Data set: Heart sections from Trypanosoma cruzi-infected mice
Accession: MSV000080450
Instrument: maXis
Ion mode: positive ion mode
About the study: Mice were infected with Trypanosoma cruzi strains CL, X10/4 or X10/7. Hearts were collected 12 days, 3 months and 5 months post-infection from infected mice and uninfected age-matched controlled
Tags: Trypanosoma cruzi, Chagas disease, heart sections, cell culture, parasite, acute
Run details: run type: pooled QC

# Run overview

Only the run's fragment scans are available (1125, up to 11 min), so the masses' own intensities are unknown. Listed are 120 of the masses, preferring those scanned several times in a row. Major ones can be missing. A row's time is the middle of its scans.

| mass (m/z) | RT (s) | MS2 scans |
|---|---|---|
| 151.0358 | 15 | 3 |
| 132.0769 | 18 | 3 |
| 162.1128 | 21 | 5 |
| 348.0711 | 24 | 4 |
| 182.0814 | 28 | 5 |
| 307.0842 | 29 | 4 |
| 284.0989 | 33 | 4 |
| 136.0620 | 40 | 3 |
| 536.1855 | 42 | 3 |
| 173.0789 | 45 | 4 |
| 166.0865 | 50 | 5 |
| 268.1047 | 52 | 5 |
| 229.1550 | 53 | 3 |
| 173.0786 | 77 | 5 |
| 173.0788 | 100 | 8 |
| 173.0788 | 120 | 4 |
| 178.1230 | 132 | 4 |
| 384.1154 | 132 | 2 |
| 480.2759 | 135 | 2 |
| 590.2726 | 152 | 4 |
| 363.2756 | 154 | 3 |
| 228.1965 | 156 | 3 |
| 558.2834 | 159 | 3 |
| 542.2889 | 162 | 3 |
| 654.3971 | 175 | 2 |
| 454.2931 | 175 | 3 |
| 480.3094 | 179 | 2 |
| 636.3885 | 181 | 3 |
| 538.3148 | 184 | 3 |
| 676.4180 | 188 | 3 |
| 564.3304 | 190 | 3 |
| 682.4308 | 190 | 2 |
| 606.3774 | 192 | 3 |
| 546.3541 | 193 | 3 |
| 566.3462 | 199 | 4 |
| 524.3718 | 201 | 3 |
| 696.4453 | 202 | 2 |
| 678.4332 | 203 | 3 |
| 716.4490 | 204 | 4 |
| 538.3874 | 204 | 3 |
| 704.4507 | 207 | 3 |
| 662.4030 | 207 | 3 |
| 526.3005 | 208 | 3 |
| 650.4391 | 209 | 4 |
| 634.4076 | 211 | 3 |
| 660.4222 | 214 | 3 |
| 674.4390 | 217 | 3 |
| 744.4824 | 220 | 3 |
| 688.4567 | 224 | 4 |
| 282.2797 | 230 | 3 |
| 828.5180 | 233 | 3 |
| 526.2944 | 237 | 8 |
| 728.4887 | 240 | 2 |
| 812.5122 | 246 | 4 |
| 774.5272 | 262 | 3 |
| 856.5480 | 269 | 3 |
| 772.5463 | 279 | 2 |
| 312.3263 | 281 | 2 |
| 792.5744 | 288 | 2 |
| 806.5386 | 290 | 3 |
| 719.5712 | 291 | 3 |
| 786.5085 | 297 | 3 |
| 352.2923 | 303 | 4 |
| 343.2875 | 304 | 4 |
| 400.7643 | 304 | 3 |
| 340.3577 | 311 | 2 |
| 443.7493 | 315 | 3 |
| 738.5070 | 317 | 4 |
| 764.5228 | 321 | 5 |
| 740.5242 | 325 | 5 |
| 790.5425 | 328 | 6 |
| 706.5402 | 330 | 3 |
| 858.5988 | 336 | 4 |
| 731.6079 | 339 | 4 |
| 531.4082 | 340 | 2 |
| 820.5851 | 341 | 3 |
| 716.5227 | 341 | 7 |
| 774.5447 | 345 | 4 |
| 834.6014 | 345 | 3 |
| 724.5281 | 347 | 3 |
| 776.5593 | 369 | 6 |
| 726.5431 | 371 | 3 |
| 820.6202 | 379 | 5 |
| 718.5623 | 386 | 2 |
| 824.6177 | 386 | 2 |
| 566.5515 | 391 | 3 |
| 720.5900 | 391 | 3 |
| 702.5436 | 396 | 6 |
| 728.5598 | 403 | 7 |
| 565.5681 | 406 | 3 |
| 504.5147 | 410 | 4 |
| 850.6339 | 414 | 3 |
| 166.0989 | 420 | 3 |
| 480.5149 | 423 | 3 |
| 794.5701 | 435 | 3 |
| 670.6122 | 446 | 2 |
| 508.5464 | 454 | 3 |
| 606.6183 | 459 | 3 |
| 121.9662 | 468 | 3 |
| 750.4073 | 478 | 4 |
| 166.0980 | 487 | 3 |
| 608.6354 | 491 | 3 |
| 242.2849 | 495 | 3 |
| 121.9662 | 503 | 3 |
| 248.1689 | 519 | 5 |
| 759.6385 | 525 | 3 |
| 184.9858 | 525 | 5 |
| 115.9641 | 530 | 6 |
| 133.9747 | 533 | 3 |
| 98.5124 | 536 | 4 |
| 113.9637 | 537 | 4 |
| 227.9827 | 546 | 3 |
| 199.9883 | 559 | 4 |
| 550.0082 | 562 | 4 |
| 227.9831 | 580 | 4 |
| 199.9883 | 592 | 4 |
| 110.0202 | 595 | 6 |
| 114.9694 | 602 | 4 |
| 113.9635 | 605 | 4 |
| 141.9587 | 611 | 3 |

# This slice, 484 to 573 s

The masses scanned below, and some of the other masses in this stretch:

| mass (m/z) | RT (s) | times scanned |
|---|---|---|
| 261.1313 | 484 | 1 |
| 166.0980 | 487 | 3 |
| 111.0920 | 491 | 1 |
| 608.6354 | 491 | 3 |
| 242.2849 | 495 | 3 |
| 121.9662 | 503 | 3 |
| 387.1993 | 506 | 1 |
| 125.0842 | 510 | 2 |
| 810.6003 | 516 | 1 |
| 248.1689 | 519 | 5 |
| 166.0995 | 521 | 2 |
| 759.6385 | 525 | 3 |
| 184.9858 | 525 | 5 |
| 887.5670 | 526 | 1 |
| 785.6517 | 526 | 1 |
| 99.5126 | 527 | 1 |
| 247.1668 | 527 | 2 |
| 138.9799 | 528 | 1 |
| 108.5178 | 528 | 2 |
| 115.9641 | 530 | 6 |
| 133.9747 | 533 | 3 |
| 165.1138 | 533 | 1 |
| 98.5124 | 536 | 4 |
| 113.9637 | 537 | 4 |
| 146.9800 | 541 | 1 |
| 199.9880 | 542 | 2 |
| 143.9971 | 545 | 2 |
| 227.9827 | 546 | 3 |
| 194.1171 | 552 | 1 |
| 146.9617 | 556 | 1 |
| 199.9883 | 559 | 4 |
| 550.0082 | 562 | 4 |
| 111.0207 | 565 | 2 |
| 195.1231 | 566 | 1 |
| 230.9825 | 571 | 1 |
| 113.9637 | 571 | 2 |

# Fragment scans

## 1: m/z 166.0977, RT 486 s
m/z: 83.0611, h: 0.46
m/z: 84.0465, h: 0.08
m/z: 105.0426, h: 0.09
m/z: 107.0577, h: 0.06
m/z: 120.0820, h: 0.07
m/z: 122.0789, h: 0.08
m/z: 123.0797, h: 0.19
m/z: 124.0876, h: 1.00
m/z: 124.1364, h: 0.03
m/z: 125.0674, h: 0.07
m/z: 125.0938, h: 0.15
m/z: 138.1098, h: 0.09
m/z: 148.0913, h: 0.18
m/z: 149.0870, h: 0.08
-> Likely formula C8H11N3O ([M+H]+, ion C8H12N3O+). A better scan would help confirm this. Confidence 0.84.
Peaks:
124.0876 C6H10N3+ (loss of C2H2O)
83.0611 C4H7N2+ (loss of C4H5NO)
Candidates for C8H11N3O [M+H]+, with the chance of each:
N-(2,5-dimethylpyrimidin-4-yl)acetamide, CC(=O)Nc1nc(C)ncc1C (in silico) 0.08
CC(=O)Nc1cnc(C)nc1C (in silico) 0.04
CC(=O)Nc1nc(C)cnc1C (in silico) 0.03
none of these 0.85

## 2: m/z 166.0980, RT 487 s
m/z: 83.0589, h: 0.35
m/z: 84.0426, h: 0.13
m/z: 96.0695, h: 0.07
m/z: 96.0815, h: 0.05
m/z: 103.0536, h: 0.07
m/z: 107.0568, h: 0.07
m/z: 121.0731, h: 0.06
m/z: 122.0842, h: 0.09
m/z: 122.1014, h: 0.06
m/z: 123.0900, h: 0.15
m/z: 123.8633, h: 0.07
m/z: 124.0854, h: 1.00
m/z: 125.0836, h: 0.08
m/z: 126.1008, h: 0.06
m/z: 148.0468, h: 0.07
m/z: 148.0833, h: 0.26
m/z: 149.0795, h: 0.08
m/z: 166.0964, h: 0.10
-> Ion formula probably C8H12N3O+. A better scan would help confirm this. Some main peaks are unassigned, so the spectrum may be mixed.

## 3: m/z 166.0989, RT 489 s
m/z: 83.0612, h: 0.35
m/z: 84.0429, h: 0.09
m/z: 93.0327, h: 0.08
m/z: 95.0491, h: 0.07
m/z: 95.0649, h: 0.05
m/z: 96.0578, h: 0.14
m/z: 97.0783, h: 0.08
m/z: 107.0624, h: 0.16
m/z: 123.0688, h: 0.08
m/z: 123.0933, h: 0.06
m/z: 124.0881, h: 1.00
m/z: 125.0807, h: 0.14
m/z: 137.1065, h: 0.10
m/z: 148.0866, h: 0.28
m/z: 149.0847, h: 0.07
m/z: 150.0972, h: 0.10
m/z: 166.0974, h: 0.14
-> Likely formula C8H11N3O ([M+H]+, ion C8H12N3O+).

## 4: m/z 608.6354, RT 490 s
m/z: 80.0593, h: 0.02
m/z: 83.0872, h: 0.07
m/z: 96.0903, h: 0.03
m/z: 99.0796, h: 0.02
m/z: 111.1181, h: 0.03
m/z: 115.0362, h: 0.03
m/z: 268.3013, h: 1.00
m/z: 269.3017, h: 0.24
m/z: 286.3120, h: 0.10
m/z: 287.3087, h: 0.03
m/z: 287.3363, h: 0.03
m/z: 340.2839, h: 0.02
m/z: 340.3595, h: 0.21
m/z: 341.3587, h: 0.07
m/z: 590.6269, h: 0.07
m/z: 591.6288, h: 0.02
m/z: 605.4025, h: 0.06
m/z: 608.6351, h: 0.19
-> Ion formula C40H82NO2+; adduct and structure open. A better scan would help confirm this.

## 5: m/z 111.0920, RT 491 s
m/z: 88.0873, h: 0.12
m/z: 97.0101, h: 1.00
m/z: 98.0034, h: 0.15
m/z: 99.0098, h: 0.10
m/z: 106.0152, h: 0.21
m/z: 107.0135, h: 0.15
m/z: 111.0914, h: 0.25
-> Ion formula probably C6H11N2+. May be an in-source fragment. Some main peaks are unassigned, so the spectrum may be mixed.

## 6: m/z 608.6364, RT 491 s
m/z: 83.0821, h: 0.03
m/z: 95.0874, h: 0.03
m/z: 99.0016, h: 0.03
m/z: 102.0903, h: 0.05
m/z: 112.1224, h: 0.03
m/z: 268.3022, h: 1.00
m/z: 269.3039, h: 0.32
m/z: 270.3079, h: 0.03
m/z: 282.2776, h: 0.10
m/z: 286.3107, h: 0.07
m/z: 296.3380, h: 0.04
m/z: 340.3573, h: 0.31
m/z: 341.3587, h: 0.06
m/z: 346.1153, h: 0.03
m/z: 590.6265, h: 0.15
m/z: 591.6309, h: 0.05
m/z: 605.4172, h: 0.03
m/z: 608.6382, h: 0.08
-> Ion formula probably C40H82NO2+. A better scan would help confirm this.

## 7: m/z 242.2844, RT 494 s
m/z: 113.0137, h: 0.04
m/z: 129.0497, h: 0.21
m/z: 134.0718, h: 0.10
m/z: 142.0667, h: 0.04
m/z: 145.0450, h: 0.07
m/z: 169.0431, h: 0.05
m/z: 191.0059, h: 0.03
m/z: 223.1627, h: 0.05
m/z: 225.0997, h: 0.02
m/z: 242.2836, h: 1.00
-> Ion formula C16H36N+; adduct and structure open.

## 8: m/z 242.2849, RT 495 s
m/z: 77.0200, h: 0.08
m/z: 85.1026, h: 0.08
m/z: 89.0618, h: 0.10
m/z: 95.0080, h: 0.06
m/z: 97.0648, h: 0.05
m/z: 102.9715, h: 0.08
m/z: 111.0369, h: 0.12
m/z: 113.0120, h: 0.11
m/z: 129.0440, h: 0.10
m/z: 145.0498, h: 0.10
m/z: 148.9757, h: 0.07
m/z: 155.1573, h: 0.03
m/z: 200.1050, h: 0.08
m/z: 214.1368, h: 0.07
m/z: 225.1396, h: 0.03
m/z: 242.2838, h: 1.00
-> Ion formula probably C16H36N+. A better scan would help confirm this.

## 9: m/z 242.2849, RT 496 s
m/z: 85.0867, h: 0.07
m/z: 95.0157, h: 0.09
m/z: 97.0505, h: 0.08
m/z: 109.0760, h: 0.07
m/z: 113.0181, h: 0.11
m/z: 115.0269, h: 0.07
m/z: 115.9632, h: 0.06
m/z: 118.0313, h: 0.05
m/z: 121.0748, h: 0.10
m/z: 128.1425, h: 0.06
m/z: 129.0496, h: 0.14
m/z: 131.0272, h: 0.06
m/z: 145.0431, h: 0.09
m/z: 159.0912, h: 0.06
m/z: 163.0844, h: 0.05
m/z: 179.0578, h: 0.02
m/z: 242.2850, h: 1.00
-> Ion formula probably C16H36N+. A better scan would help confirm this.

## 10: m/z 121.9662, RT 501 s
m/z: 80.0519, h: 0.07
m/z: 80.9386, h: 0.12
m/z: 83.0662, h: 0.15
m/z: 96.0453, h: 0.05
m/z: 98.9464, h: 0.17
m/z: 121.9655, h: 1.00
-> Reads as inorganic or metal-containing ion. A better scan would help confirm this. Confidence 0.77.

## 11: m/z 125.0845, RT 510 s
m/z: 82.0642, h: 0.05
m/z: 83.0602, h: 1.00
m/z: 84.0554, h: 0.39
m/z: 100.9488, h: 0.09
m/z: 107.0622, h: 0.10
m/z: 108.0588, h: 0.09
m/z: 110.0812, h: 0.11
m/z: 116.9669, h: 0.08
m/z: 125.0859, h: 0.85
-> No annotation.

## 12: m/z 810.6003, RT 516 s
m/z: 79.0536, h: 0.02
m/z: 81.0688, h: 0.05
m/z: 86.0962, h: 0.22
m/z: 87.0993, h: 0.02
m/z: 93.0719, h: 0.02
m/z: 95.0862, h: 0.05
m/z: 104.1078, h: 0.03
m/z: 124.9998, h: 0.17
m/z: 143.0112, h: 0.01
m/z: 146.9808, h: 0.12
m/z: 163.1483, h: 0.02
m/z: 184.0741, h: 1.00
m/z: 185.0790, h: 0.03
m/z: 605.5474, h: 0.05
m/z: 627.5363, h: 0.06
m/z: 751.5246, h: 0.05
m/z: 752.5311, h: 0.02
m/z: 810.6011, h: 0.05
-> Likely formula C46H84NO8P ([M+H]+, ion C46H85NO8P+). Confidence 0.92.
Peaks:
810.6011 precursor
627.5363 C41H71O4+
95.0862 C7H11+
86.0962 C5H12N+

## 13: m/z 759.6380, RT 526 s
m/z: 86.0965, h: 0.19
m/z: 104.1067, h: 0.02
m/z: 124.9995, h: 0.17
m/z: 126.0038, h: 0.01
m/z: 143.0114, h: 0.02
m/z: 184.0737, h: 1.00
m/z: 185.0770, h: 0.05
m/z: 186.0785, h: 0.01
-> Level 3: SM 38:1;O2 | C43H87N2O6P | [M+H]+.
Peaks:
86.0965 C5H12N+

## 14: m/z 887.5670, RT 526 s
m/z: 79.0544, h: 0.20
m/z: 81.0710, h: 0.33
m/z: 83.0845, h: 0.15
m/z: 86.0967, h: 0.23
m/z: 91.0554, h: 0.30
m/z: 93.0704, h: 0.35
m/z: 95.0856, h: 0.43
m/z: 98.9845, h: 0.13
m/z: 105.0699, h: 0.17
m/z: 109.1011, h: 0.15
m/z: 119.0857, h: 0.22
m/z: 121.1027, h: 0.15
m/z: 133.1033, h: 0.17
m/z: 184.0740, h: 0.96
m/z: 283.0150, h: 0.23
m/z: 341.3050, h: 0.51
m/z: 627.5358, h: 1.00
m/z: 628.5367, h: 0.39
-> Small ions: 119.0857 C9H11+, 109.1011 C8H13+, 105.0699 C8H9+, 95.0856 C7H11+, 93.0704 C7H9+, 86.0967 C5H12N+, 79.0544 C6H7+.

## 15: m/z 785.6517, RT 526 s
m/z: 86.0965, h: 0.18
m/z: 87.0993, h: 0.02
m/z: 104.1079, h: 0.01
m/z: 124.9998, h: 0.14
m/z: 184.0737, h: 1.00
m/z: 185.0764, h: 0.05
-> SM 40:2;O2, C45H89N2O6P, [M+H]+; sphingomyelin by its class-specific fragments.
Peaks:
86.0965 C5H12N+

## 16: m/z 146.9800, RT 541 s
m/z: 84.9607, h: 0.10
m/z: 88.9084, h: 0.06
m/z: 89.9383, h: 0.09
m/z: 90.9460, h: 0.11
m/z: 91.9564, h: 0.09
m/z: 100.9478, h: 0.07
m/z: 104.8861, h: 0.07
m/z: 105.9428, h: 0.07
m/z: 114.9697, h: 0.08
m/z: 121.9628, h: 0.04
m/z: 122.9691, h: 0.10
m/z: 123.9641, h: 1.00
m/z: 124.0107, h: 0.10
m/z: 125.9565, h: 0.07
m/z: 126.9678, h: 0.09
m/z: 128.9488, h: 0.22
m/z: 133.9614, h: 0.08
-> Reads as inorganic or metal-containing ion. Confidence 0.65.

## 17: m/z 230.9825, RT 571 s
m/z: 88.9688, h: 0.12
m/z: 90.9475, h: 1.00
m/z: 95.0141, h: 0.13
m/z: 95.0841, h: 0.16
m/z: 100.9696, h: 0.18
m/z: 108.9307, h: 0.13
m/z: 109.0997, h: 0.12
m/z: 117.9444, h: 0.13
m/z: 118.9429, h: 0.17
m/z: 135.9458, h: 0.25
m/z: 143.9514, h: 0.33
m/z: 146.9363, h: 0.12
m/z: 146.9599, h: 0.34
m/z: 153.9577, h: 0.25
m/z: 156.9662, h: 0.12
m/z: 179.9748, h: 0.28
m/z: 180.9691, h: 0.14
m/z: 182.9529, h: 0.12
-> Reads as inorganic or metal-containing ion. Confidence 0.65.

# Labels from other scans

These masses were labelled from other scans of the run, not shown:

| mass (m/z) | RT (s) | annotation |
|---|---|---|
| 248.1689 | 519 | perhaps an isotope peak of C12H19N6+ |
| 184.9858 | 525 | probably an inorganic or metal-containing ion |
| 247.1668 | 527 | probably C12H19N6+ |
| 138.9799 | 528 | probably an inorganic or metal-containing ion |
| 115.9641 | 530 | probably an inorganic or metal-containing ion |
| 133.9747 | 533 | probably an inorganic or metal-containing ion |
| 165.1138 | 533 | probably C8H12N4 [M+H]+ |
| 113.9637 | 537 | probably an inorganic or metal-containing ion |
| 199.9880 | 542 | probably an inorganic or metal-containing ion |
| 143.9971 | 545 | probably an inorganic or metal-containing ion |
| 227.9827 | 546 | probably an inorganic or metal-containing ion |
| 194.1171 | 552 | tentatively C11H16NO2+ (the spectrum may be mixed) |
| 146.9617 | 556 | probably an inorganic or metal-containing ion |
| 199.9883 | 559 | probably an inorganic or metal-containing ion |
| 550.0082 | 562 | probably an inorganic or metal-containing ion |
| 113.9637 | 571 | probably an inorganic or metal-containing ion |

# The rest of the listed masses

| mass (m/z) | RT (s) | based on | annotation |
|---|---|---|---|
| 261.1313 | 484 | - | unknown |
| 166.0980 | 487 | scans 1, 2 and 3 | probably C8H11N3O [M+H]+ |
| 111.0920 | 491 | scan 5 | tentatively C6H11N2+ (the spectrum may be mixed) |
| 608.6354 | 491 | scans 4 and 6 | probably C40H82NO2+ |
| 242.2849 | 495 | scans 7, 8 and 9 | probably C16H36N+ |
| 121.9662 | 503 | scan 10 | probably an inorganic or metal-containing ion |
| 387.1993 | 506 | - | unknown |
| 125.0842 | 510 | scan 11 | unknown |
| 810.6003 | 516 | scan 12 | probably C46H84NO8P [M+H]+ |
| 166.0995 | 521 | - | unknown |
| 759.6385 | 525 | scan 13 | SM 38:1;O2, C43H87N2O6P [M+H]+ |
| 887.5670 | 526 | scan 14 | unknown |
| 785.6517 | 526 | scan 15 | SM 40:2;O2, C45H89N2O6P [M+H]+ |
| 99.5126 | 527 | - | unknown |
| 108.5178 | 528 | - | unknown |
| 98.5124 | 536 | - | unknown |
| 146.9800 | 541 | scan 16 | probably an inorganic or metal-containing ion |
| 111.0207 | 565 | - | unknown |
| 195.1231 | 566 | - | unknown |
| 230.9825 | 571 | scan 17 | probably an inorganic or metal-containing ion |